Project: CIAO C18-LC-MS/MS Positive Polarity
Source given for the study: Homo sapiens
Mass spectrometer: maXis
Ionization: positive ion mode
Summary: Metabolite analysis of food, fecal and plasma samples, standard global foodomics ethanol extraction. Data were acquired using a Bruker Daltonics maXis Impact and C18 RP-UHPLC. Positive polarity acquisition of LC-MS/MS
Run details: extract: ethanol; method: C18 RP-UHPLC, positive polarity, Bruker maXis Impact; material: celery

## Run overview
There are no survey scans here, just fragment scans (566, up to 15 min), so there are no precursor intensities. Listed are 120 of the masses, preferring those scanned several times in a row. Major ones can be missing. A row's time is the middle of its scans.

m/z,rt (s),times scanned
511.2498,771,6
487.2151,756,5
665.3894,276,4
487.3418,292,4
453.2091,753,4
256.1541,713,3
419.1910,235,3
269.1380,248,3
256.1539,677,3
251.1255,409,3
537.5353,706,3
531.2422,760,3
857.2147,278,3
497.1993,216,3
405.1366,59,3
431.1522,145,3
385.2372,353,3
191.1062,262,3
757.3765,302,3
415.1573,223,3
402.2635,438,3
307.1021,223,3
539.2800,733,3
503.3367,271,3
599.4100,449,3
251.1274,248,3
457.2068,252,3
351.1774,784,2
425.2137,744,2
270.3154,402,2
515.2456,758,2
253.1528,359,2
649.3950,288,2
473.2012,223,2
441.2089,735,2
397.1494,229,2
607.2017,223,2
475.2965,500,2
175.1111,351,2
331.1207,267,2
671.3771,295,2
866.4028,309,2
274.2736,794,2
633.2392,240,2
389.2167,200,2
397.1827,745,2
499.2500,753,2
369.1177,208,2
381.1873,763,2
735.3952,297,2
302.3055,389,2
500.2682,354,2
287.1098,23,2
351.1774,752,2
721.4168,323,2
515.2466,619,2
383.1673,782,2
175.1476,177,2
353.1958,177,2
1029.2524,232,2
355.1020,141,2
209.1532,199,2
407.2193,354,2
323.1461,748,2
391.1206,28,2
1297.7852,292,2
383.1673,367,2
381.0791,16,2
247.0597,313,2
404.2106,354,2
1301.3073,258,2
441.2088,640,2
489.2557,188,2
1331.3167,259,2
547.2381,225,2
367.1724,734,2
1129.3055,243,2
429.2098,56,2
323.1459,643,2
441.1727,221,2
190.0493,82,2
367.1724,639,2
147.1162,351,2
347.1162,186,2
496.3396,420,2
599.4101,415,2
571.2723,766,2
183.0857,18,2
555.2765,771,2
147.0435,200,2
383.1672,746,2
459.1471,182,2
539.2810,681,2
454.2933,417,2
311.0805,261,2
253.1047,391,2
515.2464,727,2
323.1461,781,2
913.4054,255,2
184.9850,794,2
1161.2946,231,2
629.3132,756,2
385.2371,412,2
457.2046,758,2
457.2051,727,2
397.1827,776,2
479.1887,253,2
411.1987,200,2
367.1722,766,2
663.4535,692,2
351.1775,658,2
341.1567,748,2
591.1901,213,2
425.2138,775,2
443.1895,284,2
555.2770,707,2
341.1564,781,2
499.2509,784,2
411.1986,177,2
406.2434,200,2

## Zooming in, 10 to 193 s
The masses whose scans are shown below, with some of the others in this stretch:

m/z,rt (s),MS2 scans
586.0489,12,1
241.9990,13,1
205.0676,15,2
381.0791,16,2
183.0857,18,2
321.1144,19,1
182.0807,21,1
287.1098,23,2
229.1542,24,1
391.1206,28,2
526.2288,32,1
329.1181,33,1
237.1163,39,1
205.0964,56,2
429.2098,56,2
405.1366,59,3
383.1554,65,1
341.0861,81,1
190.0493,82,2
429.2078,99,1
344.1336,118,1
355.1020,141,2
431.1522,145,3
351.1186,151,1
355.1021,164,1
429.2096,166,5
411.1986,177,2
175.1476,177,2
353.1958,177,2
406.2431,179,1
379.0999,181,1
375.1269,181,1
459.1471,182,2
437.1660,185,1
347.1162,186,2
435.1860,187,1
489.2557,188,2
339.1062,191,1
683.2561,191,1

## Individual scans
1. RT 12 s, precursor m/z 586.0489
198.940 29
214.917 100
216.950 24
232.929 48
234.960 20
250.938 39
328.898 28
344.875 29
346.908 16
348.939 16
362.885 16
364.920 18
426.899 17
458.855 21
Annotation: Likely inorganic or metal-containing ion. (p = 0.65)

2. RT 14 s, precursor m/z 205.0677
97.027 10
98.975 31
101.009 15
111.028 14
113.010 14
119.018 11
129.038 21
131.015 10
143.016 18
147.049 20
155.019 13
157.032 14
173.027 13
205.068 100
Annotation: Ion formula C6H14NaO6+; adduct and structure open. Another ion of the same compound would help confirm this. Much of the strong signal is not assigned to this ion.

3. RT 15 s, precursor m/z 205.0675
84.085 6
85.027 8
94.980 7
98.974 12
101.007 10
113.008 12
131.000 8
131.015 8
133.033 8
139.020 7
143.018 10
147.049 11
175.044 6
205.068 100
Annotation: Ion formula C6H14NaO6+; adduct and structure open. Another ion of the same compound would help confirm this.

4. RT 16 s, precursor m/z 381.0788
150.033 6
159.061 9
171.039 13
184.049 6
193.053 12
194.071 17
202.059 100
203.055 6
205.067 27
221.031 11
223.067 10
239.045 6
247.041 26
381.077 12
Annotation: Likely inorganic or metal-containing ion. A better scan would help confirm this. (p = 0.78)

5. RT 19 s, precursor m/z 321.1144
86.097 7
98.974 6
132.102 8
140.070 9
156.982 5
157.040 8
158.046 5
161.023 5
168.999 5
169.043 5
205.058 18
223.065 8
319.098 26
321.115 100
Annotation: No annotation.

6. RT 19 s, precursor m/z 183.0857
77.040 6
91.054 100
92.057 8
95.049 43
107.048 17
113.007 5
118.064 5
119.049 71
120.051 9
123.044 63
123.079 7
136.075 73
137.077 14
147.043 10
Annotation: Ion formula C6H15O6+; adduct and structure open. Much of the strong signal is not assigned to this ion.

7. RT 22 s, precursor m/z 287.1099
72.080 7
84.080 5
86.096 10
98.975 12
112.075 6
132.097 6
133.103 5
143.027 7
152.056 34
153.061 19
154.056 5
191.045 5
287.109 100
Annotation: Fragments with one fitting formula: 86.096 C5H12N+, 84.080 C5H10N+.

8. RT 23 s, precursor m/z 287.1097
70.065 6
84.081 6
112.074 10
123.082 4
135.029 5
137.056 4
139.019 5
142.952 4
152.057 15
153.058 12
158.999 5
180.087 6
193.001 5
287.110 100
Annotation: Fragments with one fitting formula: 84.081 C5H10N+, 70.065 C4H8N+.

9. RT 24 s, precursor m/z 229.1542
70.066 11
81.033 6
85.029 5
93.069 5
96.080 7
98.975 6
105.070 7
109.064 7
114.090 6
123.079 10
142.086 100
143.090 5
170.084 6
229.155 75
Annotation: [M]+ of C11H21N2O3; best candidate, uncertain: Tmap, CC(C(=O)N1CCCC1C(=O)[O-])[N+](C)(C)C. (p = 0.57).
Chance of each structure for C11H20N2O3 [M]+:
Tmap, CC(C(=O)N1CCCC1C(=O)[O-])[N+](C)(C)C (57%)
other (43%)
Peaks:
m/z 229.155 precursor
m/z 142.086 C7H12NO2+ loss of C4H9NO
m/z 123.079 C8H11O+ loss of C3H10N2O2
m/z 114.090 C6H12NO+ loss of C5H9NO2
m/z 109.064 C7H9O+ loss of C4H12N2O2
m/z 105.070 C8H9+
m/z 96.080 C6H10N+ loss of C5H11NO3
m/z 85.029 C4H5O2+ loss of C7H16N2O
m/z 81.033 C5H5O+ loss of C6H16N2O2
m/z 70.066 C4H8N+ loss of C7H13NO3

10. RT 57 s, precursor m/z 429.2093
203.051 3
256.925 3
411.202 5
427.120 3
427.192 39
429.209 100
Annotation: Tentative formulas, best first: C19H34NaO9+, score 0.69; C25H33O4S+, score 0.20. The first would be C19H34O9 as [M+Na]+.

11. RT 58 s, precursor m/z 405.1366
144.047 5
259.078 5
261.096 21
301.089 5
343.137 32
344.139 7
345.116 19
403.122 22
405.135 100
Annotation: Neutral losses: C2H4O2 to 345.116, C6H10O4 to 259.078.

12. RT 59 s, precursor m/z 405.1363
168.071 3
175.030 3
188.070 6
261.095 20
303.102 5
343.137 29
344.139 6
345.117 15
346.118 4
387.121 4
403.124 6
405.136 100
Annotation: Tentative formulas, best first: C21H23ClFN2O3+, score 0.24.

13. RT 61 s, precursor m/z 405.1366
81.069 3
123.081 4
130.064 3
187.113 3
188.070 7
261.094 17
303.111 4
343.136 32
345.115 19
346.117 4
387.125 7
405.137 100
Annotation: C15H26NaO11+; most likely C15H26O11 as [M+Na]+. No structure assigned. Another ion of the same compound would help confirm this. (p = 0.85).
Peaks:
m/z 405.137 precursor
m/z 387.125 C15H24NaO10+ loss of H2O
m/z 345.115 C13H22NaO9+ loss of C2H4O2
m/z 343.136 C14H24NaO8+ loss of CH2O3
m/z 261.094 C9H18NaO7+ loss of C6H8O4
m/z 81.069 C6H9+

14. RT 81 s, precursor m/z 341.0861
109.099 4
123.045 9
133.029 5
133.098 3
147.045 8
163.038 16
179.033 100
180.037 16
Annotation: [M+H]+ of C15H16O9; probably Esculin, O=c1ccc2cc(OC3OC(CO)C(O)C(O)C3O)c(O)cc2o1 or a near isomer. (p = 0.76). Likely class: Coumarins and derivatives.
Peaks:
m/z 179.033 C9H7O4+ loss of C6H10O5
m/z 163.038 C9H7O3+ loss of C6H10O6
m/z 133.029 C8H5O2+

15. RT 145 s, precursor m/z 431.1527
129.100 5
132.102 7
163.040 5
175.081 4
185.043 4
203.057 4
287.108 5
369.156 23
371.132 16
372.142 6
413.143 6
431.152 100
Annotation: Neutral losses: H2O to 413.143, C2H4O2 to 371.132. Fragments with one fitting formula: 132.102 C6H14NO2+.

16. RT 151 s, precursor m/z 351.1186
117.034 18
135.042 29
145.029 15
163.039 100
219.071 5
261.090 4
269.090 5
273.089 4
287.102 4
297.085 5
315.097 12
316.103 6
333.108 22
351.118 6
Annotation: Neutral losses: H2O to 333.108, 2 H2O to 315.097.

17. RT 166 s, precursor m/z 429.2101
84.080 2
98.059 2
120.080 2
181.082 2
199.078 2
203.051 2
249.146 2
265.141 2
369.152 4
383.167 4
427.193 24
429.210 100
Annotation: Neutral losses: C2H6O to 383.167. Fragments with one fitting formula: 120.080 C8H10N+, 84.080 C5H10N+.

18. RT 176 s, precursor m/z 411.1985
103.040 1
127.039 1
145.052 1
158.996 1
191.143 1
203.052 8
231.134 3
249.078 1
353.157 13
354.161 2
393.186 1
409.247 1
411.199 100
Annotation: C19H32NaO8+; most likely C19H32O8 as [M+Na]+. No structure assigned.

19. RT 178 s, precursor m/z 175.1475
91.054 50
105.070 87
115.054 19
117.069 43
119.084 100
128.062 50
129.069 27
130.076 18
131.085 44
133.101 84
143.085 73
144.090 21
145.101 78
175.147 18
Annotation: Tentative composition C13H19+. The call may need more than this one scan. (p = 0.63).
Peaks:
m/z 175.147 precursor
m/z 145.101 C11H13+ loss of C2H6
m/z 133.101 C10H13+ loss of C3H6
m/z 131.085 C10H11+ loss of C3H8
m/z 119.084 C9H11+ loss of C4H8
m/z 117.069 C9H9+ loss of C4H10
m/z 105.070 C8H9+ loss of C5H10
m/z 91.054 C7H7+ loss of C6H12

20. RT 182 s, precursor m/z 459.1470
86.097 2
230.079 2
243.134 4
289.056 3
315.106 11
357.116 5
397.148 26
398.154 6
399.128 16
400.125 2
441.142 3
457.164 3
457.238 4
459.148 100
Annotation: C18H28NaO12+; most likely C18H28O12 as [M+Na]+. No structure assigned. (p = 0.78).
Peaks:
m/z 459.148 precursor
m/z 399.128 C18H23O10+
m/z 398.154 C17H27NaO9+•
m/z 397.148 C17H26NaO9+ loss of CH2O3
m/z 357.116 C16H21O9+
m/z 315.106 C14H19O8+ loss of C4H9NaO4
m/z 289.056 C11H13O9+ loss of C7H15NaO3
m/z 243.134 C14H20NaO2+

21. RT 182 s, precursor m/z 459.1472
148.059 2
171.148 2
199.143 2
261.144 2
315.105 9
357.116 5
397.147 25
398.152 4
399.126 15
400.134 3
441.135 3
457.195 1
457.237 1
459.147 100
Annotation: C18H28NaO12+; most likely C18H28O12 as [M+Na]+. No structure assigned. (p = 0.79).
Peaks:
m/z 459.147 precursor
m/z 441.135 C18H26NaO11+ loss of H2O
m/z 397.147 C17H26NaO9+ loss of CH2O3
m/z 315.105 C12H20NaO8+ loss of C6H8O4
m/z 261.144 C14H22NaO3+ loss of C4H6O9

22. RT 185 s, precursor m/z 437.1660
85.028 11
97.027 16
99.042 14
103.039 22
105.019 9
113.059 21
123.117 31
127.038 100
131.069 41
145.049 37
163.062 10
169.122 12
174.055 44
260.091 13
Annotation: Appears at about the same time as scan 20, and together they fit one molecule, C18H28O12, as [M+Na]+ there and [M+H]+ here. So this ion is probably C18H29O12+.
Peaks:
m/z 169.122 C10H17O2+
m/z 145.049 C6H9O4+
m/z 127.038 C6H7O3+
m/z 123.117 C9H15+
m/z 113.059 C6H9O2+
m/z 103.039 C4H7O3+
m/z 97.027 C5H5O2+
m/z 85.028 C4H5O2+

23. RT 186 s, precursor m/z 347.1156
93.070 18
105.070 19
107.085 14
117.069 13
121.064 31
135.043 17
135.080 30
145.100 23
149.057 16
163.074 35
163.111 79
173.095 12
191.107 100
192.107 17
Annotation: Tentative composition C18H20ClN2O3+. (p = 0.71).
Chance of each structure for C18H19ClN2O3 [M+H]+:
CCOc1cc2c(cc1CNC(=O)c1cc(Cl)ccn1)OC(C)C2 (in silico) (12%)
other (88%)
Peaks:
m/z 173.095 C12H13O+ loss of C6H7ClN2O2
m/z 163.111 C11H15O+ loss of C7H5ClN2O2
m/z 163.074 C10H11O2+ loss of C8H9ClN2O
m/z 145.100 C11H13+
m/z 135.080 C9H11O+
m/z 135.043 C8H7O2+
m/z 121.064 C8H9O+
m/z 117.069 C9H9+
m/z 107.085 C8H11+
m/z 105.070 C8H9+
m/z 93.070 C7H9+

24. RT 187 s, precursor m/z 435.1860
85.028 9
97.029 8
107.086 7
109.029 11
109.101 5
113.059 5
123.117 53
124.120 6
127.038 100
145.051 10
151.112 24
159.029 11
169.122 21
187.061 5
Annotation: Tentative composition C19H31O11+. (p = 0.70).
Peaks:
m/z 169.122 C10H17O2+
m/z 159.029 C6H7O5+
m/z 127.038 C6H7O3+
m/z 123.117 C9H15+
m/z 113.059 C6H9O2+
m/z 109.101 C8H13+
m/z 109.029 C6H5O2+
m/z 107.086 C8H11+
m/z 97.029 C5H5O2+
m/z 85.028 C4H5O2+

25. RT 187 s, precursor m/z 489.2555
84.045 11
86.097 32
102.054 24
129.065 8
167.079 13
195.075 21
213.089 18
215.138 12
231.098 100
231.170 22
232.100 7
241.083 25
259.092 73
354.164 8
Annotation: C21H37N4O9+; most likely C21H36N4O9 as [M+H]+. No structure assigned. (p = 0.96). Likely class: Polypeptides.
Chance of each structure for C21H36N4O9 [M+H]+:
CC(C)CC(NC(=O)C(CCC(=O)O)NC(=O)C(N)CCC(=O)O)C(=O)NC(C(=O)O)C(C)C (in silico) (8%)
CCC(C)C(NC(=O)C(CCC(=O)O)NC(=O)C(N)CCC(=O)O)C(=O)NC(C(=O)O)C(C)C (in silico) (5%)
other (87%)
Peaks:
m/z 354.164 C16H24N3O6+ loss of C5H13NO3
m/z 259.092 C10H15N2O6+
m/z 241.083 C13H11N3O2+•
m/z 231.170 C11H23N2O3+
m/z 215.138 C10H19N2O3+
m/z 213.089 C12H11N3O+•
m/z 195.075 C9H11N2O3+
m/z 129.065 C5H9N2O2+
m/z 86.097 C5H12N+

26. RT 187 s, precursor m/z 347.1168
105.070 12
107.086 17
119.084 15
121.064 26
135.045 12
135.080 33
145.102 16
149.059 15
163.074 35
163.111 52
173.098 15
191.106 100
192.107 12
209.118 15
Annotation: Tentative composition C18H20ClN2O3+. (p = 0.71).
Chance of each structure for C18H19ClN2O3 [M+H]+:
CCOc1cc2c(cc1CNC(=O)c1cc(Cl)ccn1)OC(C)C2 (in silico) (12%)
other (88%)
Peaks:
m/z 191.106 C12H15O2+ loss of C6H5ClN2O
m/z 163.111 C11H15O+ loss of C7H5ClN2O2
m/z 149.059 C9H9O2+ loss of C9H11ClN2O
m/z 135.080 C9H11O+
m/z 121.064 C8H9O+
m/z 105.070 C8H9+

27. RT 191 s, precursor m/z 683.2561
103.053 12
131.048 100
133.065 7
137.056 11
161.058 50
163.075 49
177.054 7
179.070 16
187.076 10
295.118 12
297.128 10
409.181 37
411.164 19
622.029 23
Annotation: Tentative composition C32H43O16+. (p = 0.83).
Peaks:
m/z 411.164 C20H27O9+
m/z 297.128 C22H17O+
m/z 295.118 C15H19O6+
m/z 187.076 C12H11O2+
m/z 179.070 C10H11O3+
m/z 177.054 C10H9O3+
m/z 163.075 C10H11O2+
m/z 161.058 C10H9O2+
m/z 133.065 C9H9O+
m/z 131.048 C9H7O+

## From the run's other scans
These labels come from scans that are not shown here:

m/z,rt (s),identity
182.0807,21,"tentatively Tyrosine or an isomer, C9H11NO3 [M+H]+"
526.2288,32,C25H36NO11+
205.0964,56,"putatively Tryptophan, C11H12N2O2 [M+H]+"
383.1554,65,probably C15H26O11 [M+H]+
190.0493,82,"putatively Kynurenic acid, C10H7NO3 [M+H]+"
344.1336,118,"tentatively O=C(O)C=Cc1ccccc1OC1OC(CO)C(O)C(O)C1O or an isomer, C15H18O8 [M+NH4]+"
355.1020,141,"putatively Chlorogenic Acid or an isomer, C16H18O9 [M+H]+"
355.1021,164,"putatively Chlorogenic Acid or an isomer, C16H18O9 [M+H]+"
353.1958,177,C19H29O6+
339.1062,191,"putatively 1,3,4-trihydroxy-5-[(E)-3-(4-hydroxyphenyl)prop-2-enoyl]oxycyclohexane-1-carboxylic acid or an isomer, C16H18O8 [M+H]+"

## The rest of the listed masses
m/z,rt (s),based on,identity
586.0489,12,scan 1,probably an inorganic or metal-containing ion
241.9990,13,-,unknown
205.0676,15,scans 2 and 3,probably C6H14NaO6+ (the spectrum may be mixed)
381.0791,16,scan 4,probably an inorganic or metal-containing ion
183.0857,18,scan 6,probably C6H15O6+ (the spectrum may be mixed)
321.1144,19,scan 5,unknown
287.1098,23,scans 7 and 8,unknown
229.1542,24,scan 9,"tentatively Tmap, C11H21N2O3 [M]+"
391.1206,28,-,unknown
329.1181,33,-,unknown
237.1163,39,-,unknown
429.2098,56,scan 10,unknown
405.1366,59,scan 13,probably C15H26O11 [M+Na]+
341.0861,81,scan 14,"likely Esculin or an isomer, C15H16O9 [M+H]+"
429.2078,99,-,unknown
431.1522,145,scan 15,unknown
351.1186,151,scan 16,unknown
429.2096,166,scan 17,unknown
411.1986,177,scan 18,probably C19H32O8 [M+Na]+
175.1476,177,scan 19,tentatively C13H19+
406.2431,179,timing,probably [M+NH4]+ of the molecule that gives 411.1986 (C19H32O8)
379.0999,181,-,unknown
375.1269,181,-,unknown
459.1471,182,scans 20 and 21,probably C18H28O12 [M+Na]+
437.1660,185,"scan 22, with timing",probably [M+H]+ of the molecule that gives 459.1471 (C18H28O12)
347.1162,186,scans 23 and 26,tentatively C18H20ClN2O3+
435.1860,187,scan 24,tentatively C19H31O11+
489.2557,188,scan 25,probably C21H36N4O9 [M+H]+
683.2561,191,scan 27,tentatively C32H43O16+

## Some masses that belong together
- At 177 s, 2 masses probably come from one molecule, C19H32O8: 411.1986 [M+Na]+ and 406.2431 [M+NH4]+.
- At 182 s, 2 masses probably come from one molecule, C18H28O12: 459.1471 [M+Na]+ and 437.1660 [M+H]+.